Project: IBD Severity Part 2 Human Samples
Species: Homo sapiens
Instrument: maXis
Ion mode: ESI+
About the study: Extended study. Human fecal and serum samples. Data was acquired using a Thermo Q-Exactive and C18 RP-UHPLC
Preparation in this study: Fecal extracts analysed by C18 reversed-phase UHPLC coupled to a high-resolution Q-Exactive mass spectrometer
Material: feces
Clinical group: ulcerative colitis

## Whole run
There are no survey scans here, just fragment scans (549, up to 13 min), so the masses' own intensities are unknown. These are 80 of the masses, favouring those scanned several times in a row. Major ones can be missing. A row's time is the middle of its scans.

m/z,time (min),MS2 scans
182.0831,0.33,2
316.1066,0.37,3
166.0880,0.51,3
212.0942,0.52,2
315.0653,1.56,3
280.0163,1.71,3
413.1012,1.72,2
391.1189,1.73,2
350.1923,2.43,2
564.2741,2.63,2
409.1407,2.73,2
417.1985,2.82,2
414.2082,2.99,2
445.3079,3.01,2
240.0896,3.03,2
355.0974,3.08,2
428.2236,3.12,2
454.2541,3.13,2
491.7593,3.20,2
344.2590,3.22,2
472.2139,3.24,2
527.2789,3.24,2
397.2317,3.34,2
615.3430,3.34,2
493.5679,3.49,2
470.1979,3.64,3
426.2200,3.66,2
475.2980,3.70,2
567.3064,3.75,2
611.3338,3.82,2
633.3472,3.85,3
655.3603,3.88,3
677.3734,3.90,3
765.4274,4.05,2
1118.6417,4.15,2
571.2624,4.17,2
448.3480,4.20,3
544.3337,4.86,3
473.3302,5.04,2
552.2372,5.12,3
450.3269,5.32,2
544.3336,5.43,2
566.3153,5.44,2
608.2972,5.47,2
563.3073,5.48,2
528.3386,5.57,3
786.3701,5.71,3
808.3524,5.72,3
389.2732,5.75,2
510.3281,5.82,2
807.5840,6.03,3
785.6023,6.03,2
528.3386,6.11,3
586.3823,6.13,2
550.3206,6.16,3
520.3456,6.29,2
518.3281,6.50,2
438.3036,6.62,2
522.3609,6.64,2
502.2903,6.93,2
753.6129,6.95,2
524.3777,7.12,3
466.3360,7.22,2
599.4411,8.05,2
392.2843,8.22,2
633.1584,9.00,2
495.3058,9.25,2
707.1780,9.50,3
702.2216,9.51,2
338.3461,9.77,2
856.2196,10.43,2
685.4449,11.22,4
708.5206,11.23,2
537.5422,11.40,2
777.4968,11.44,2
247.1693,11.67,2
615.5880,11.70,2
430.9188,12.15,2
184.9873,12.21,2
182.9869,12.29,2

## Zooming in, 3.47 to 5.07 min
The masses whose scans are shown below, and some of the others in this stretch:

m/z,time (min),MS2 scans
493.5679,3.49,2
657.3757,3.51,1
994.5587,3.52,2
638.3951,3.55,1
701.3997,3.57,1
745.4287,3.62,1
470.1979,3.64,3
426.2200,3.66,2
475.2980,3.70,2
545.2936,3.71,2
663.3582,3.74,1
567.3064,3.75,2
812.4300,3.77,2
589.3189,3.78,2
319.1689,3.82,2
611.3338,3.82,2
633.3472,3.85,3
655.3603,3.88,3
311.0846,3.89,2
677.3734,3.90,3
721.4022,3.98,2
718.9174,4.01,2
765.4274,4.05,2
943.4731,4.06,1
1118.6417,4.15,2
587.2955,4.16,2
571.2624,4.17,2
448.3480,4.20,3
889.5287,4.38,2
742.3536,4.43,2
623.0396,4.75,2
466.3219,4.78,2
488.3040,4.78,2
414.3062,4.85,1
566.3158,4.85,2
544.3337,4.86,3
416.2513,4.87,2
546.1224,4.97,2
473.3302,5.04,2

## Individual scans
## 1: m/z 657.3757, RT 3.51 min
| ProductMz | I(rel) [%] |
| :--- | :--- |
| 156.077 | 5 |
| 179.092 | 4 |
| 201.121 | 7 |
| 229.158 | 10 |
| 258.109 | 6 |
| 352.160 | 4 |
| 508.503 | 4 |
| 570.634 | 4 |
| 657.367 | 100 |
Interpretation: Tentatively HO-PEG14-OH, OCCOCCOCCOCCOCCOCCOCCOCCOCCOCCOCCOCCOCCOCCO (C28H58O15, [M+Na]+). This ion alone may not settle the call.
Fragment ions: 179.092 = C7H15O5+ | 657.367 = precursor

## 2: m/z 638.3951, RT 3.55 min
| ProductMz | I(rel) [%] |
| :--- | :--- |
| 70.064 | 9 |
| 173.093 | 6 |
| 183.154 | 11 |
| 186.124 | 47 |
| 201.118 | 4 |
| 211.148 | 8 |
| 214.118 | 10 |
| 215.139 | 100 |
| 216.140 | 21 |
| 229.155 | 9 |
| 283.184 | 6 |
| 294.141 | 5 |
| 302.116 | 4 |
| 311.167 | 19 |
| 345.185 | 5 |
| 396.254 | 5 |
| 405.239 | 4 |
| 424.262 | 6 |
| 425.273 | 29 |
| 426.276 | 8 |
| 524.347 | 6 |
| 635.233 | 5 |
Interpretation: C30H52N7O8+; most likely C30H51N7O8 as [M+H]+. No structure assigned. Likely class: Polypeptides.
Fragment ions: 70.064 = C4H8N+ | 214.118 = C9H16N3O3+ | 215.139 = C10H19N2O3+

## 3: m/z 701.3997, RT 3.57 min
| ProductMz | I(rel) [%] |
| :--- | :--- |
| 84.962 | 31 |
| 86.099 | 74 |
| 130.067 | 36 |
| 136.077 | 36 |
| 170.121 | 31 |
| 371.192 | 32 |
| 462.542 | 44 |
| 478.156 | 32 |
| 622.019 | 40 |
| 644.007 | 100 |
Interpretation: Tentative composition C30H62NaO16+. This ion alone may not settle the call.

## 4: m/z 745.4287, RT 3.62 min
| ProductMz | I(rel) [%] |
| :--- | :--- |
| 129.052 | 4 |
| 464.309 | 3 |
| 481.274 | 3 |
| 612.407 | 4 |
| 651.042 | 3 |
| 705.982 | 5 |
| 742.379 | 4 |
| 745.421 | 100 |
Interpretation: Tentative composition C32H66NaO17+. This ion alone may not settle the call.

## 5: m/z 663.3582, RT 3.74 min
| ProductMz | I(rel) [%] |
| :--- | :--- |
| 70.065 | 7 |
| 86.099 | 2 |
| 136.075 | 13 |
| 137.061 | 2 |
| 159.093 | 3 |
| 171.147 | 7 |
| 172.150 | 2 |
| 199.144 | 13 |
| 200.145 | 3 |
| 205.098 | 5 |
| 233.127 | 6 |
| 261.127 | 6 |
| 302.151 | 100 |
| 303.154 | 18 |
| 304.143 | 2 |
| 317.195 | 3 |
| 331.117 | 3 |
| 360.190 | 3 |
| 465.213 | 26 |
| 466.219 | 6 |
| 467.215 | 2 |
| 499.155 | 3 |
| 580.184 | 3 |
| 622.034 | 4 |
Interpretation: [M+H]+ of C35H46N6O7; probably Tynorphin, CC(C)C(N)C(=O)NC(C(=O)NC(Cc1ccc(O)cc1)C(=O)N1CCCC1C(=O)NC(Cc1c[nH]c2ccccc12)C(=O)O)C(C)C or a near isomer. Likely class: Polypeptides.
Fragment ions: 70.065 = C4H8N+ | 136.075 = C8H10NO+ | 199.144 = C10H19N2O2+ | 233.127 = C13H17N2O2+ | 465.213 = C25H29N4O5+ (C10H18N2O2 lost)

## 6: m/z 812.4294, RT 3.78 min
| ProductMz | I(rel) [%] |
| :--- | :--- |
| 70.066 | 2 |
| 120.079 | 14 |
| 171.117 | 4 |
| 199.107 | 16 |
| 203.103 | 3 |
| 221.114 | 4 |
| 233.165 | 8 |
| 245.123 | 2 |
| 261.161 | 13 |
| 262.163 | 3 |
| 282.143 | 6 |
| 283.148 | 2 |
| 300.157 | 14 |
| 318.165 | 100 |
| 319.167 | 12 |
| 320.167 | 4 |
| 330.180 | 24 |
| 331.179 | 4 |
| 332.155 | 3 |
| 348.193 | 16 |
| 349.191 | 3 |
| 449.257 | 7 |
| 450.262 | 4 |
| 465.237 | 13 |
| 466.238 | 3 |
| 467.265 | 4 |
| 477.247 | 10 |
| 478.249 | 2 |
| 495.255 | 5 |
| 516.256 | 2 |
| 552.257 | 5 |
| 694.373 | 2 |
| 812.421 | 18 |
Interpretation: Tentative composition C40H58N7O11+.
Fragment ions: 120.079 = C8H10N+ | 171.117 = C13H15+ | 199.107 = C9H15N2O3+ | 233.165 = C14H21N2O+ | 812.421 = precursor
Ranked candidates for C40H57N7O11 [M+H]+: CC(C)CC(NC(=O)C(N)Cc1ccccc1)C(=O)NC(CO)C(=O)NC(Cc1ccccc1)C(=O)N1CCCC1C(=O)NC(C(=O)NC(C(=O)O)C(C)O)C(C)O (in silico): 0.13 | other: 0.87

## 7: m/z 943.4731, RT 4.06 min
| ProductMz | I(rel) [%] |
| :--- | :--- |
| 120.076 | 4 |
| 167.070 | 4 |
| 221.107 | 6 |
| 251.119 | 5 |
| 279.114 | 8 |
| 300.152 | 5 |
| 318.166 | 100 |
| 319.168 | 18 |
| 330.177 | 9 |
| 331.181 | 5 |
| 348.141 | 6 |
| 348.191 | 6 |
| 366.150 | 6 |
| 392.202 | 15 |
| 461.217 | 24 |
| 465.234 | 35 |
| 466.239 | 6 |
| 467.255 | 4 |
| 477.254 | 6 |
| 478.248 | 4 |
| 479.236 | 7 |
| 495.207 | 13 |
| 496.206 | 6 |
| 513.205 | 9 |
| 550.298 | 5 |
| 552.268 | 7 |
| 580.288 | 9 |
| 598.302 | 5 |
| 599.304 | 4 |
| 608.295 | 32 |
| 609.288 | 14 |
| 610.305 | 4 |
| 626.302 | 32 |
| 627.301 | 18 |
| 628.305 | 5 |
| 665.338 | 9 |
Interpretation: Tentative composition C45H67N8O12S+.
Fragment ions: 120.076 = C3H10N3O2+

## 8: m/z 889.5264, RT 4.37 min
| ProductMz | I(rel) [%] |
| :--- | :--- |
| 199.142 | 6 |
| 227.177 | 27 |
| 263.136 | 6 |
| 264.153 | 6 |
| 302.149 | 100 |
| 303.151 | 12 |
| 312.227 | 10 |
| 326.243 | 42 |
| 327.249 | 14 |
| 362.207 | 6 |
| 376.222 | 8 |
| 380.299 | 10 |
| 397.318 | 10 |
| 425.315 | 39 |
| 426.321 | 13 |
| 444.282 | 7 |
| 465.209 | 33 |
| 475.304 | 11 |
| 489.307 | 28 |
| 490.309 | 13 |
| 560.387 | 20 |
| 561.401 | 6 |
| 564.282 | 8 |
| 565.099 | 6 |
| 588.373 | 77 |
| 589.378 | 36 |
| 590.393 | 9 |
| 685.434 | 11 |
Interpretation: [M+H]+ of C47H68N8O9; a weak lead is CC(C)CC(N)C(=O)NC(CC(C)C)C(=O)NC(C(=O)NC(C(=O)NC(Cc1ccc(O)cc1)C(=O)N1CCCC1C(=O)NC(Cc1c[nH]c2ccccc12)C(=O)O)C(C)C)C(C)C or something close to it. Likely class: Polypeptides.

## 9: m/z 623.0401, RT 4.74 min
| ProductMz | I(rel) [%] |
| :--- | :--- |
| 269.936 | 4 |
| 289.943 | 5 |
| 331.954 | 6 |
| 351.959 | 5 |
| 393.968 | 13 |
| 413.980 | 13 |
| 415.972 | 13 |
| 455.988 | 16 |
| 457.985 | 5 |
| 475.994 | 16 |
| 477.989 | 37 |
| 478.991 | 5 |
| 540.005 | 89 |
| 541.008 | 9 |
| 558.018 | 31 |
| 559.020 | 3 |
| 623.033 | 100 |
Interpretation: Likely inorganic or metal-containing ion. This scan alone may not settle the call.

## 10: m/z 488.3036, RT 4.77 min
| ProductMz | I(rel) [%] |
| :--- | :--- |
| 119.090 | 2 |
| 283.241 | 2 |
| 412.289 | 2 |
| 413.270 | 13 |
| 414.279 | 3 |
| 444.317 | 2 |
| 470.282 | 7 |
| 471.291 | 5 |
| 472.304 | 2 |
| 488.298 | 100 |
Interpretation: [M+Na]+ of C26H43NO6; a weak lead is glycocholic acid, CC(CCC(=O)NCC(=O)O)C1CCC2C3C(O)CC4CC(O)CCC4(C)C3CC(O)C12C or something close to it.
Fragment ions: 413.270 = C26H37O4+ | 470.282 = C26H41NNaO5+ (H2O lost) | 488.298 = precursor
Ranked candidates for C26H43NO6 [M+Na]+: glycocholic acid, CC(CCC(=O)NCC(=O)O)C1CCC2C3C(O)CC4CC(O)CCC4(C)C3CC(O)C12C: 0.06 | CC(CCC(=O)NCC(=O)O)C1CCC2C3(O)CCC4CC(O)CCC4(C)C3CC(O)C12C: 0.04 | CC(CCC(=O)NCC(=O)O)C1CCC2(O)C3C(O)CC4CC(O)CCC4(C)C3CCC12C (in silico): 0.03 | other: 0.87

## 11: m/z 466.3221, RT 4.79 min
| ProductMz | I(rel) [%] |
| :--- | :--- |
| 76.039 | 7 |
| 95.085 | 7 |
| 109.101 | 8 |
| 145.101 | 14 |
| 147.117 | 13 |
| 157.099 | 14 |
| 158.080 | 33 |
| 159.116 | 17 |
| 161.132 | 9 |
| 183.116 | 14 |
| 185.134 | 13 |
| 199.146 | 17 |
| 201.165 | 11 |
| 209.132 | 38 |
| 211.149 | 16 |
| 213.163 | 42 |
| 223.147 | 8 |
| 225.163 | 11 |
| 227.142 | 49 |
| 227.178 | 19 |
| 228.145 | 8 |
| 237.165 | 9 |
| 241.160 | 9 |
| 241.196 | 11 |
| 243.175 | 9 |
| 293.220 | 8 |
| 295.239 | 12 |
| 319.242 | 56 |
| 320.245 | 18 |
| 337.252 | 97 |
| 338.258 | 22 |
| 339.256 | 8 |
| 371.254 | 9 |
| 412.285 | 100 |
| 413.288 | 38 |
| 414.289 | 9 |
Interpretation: Appears at about the same time as scan 10, and together they fit one molecule, C26H43NO6, as [M+Na]+ there and [M+H]+ here. [M+H]+ of C26H43NO6, probably glycocholic acid, CC(CCC(=O)NCC(=O)O)C1CCC2C3C(O)CC4CC(O)CCC4(C)C3CC(O)C12C. Likely class: Steroids and steroid derivatives.
Fragment ions: 76.039 = C2H6NO2+ | 95.085 = C7H11+ | 109.101 = C8H13+ | 145.101 = C11H13+ | 147.117 = C11H15+ | 157.099 = C12H13+ | 158.080 = C7H12NO3+ | 159.116 = C12H15+ | 161.132 = C12H17+ | 183.116 = C14H15+ | 185.134 = C14H17+ | 199.146 = C15H19+ | 201.165 = C15H21+ | 209.132 = C16H17+ | 211.149 = C16H19+ | 213.163 = C16H21+ | 223.147 = C17H19+ | 225.163 = C17H21+ | 227.142 = C16H19O+ | 227.178 = C17H23+ | 237.165 = C18H21+ | 241.160 = C17H21O+ | 241.196 = C18H25+ | 243.175 = C17H23O+ | 319.242 = C24H31+ | 337.252 = C24H33O+ | 371.254 = C24H35O3+ | 412.285 = C26H38NO3+ (3 H2O lost)
Ranked candidates for C26H43NO6 [M+H]+: glycocholic acid, CC(CCC(=O)NCC(=O)O)C1CCC2C3C(O)CC4CC(O)CCC4(C)C3CC(O)C12C: 0.89 | other: 0.11

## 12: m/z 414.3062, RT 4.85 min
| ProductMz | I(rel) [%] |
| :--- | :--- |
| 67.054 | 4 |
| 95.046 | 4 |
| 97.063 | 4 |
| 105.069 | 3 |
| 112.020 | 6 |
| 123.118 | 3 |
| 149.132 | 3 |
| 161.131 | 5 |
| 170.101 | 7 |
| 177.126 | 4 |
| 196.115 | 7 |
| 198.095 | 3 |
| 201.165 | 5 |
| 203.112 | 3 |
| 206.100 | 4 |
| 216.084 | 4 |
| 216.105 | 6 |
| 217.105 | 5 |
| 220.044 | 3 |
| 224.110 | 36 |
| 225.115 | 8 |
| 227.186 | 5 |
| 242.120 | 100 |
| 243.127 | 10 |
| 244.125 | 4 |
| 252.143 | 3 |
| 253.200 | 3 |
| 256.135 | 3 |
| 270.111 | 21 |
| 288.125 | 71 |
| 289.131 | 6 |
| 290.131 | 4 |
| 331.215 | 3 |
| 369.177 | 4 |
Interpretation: Tentative composition C26H40NO3+. May be an in-source fragment. Much of the strong signal is not assigned to this ion.

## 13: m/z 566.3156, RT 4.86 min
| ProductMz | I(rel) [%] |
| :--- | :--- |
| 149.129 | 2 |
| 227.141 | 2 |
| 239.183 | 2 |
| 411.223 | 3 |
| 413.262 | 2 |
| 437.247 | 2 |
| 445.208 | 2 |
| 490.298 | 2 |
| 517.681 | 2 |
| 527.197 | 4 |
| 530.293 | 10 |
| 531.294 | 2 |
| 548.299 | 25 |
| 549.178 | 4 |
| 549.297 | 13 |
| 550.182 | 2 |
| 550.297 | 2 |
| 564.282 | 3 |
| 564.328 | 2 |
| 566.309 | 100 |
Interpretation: C31H45NNaO7+; most likely C31H45NO7 as [M+Na]+. No structure assigned.
Fragment ions: 490.298 = C31H40NO4+ | 548.299 = C31H43NNaO6+ (H2O lost) | 566.309 = precursor
Ranked candidates for C31H45NO7 [M+Na]+: CC(CCC(=O)Nc1ccc(O)c(C(=O)O)c1)C1CCC2C3C(O)CC4CC(O)CCC4(C)C3CC(O)C12C (in silico): 0.12 | CC(CCC(=O)Nc1ccc(C(=O)O)c(O)c1)C1CCC2C3C(O)CC4CC(O)CCC4(C)C3CC(O)C12C (in silico): 0.04 | other: 0.84

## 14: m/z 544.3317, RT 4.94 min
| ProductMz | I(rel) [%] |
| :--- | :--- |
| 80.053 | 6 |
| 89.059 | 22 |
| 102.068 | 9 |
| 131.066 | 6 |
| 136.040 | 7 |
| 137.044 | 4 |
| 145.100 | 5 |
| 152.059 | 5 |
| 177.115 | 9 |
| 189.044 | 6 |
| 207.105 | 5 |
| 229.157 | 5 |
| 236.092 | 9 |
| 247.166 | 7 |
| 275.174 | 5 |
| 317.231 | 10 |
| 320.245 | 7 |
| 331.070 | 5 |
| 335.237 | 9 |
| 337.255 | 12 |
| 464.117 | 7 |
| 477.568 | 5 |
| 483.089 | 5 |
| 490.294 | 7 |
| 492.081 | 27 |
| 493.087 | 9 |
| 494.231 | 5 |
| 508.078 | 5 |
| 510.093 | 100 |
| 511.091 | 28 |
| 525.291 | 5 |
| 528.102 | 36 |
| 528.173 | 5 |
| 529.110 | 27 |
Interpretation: Elutes with scan 13, and together they fit one molecule, C31H45NO7, as [M+Na]+ there and [M+H]+ here. The ion is then C31H46NO7+.

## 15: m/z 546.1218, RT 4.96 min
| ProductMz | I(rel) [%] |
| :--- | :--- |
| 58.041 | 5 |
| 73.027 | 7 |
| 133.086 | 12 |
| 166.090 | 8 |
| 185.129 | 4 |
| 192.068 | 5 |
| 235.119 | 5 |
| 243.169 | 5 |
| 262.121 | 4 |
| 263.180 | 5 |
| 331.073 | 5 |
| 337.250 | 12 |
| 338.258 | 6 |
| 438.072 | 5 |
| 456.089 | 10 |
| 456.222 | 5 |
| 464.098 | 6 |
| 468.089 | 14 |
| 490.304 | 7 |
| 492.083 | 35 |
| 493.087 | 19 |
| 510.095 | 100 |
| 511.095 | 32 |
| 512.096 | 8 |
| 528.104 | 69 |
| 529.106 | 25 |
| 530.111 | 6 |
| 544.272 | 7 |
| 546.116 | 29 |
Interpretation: C27H20N3O10+; most likely C27H19N3O10 as [M+H]+. No structure assigned.
Fragment ions: 464.098 = C24H18NO9+ (C3H2N2O lost) | 468.089 = C23H18NO10+ (C4H2N2 lost) | 492.083 = C27H14N3O7+ (3 H2O lost) | 493.087 = C24H17N2O10+ (C3H3N lost) | 510.095 = C27H16N3O8+ (2 H2O lost) | 528.104 = C27H18N3O9+ (H2O lost) | 546.116 = precursor
Ranked candidates for C27H19N3O10 [M+H]+: O=C(O)c1cc(N=C2C=C(Nc3ccc(O)c(C(=O)O)c3)C(=Nc3ccc(O)c(C(=O)O)c3)C=C2O)ccc1O: 0.16 | other: 0.84

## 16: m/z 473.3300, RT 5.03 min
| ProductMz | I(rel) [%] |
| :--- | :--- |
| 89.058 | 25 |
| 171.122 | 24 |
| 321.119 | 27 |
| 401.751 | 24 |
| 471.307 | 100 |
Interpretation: Tentative composition C29H45O5+. This ion alone may not settle the call.

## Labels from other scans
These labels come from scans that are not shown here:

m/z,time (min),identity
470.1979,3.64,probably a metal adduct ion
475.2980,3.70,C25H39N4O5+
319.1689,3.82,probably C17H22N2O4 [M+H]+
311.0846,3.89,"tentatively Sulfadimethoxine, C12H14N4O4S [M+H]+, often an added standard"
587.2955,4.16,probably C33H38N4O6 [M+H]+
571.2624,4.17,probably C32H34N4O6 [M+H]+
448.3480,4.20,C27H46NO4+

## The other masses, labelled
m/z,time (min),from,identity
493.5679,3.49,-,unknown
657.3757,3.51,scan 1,"tentatively HO-PEG14-OH, C28H58O15 [M+Na]+, usually a lab contaminant"
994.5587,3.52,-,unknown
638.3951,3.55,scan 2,probably C30H51N7O8 [M+H]+
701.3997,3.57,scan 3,tentatively C30H62NaO16+
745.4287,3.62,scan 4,tentatively C32H66NaO17+
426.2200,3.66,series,"likely an ethoxylated polymer, in a series 44.026 Da apart in neutral mass"
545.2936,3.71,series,"likely an ethoxylated polymer, in a series 44.026 Da apart in neutral mass"
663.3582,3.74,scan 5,"likely Tynorphin or an isomer, C35H46N6O7 [M+H]+"
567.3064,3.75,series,"likely an ethoxylated polymer, in a series 44.026 Da apart in neutral mass"
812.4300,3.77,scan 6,tentatively C40H58N7O11+
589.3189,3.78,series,"likely an ethoxylated polymer, in a series 44.026 Da apart in neutral mass"
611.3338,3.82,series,"likely an ethoxylated polymer, in a series 44.026 Da apart in neutral mass"
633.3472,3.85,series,"likely an ethoxylated polymer, in a series 44.026 Da apart in neutral mass"
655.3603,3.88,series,"likely an ethoxylated polymer, in a series 44.026 Da apart in neutral mass"
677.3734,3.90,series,"likely an ethoxylated polymer, in a series 44.026 Da apart in neutral mass"
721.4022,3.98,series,"likely an ethoxylated polymer, in a series 44.026 Da apart in neutral mass"
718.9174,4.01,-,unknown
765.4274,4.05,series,"likely an ethoxylated polymer, in a series 44.026 Da apart in neutral mass"
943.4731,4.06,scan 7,tentatively C45H67N8O12S+
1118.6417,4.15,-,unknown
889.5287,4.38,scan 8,"tentatively CC(C)CC(N)C(=O)NC(CC(C)C)C(=O)NC(C(=O)NC(C(=O)NC(Cc1ccc(O)cc1)C(=O)N1CCCC1C(=O)NC(Cc1c[nH]c2ccccc12)C(=O)O)C(C)C)C(C)C or an isomer, C47H68N8O9 [M+H]+"
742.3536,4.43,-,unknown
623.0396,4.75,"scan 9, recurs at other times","probably an inorganic or metal-containing ion (perhaps background, or a peak's tail)"
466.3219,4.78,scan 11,"likely glycocholic acid, C26H43NO6 [M+H]+"
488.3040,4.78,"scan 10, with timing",probably [M+Na]+ of the molecule that gives 466.3219 (likely glycocholic acid)
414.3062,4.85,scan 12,tentatively C26H40NO3+ (the spectrum may be mixed)
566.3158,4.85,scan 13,probably C31H45NO7 [M+Na]+
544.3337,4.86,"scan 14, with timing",probably [M+H]+ of the molecule that gives 566.3158 (C31H45NO7)
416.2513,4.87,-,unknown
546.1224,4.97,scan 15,probably C27H19N3O10 [M+H]+
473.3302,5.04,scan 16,tentatively C29H45O5+

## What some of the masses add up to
- At 4.78 min, 2 masses probably come from one molecule, likely glycocholic acid (C26H43NO6): 466.3219 [M+H]+ and 488.3040 [M+Na]+.
- At 4.85 min, 2 masses probably come from one molecule, C31H45NO7: 566.3158 [M+Na]+ and 544.3337 [M+H]+.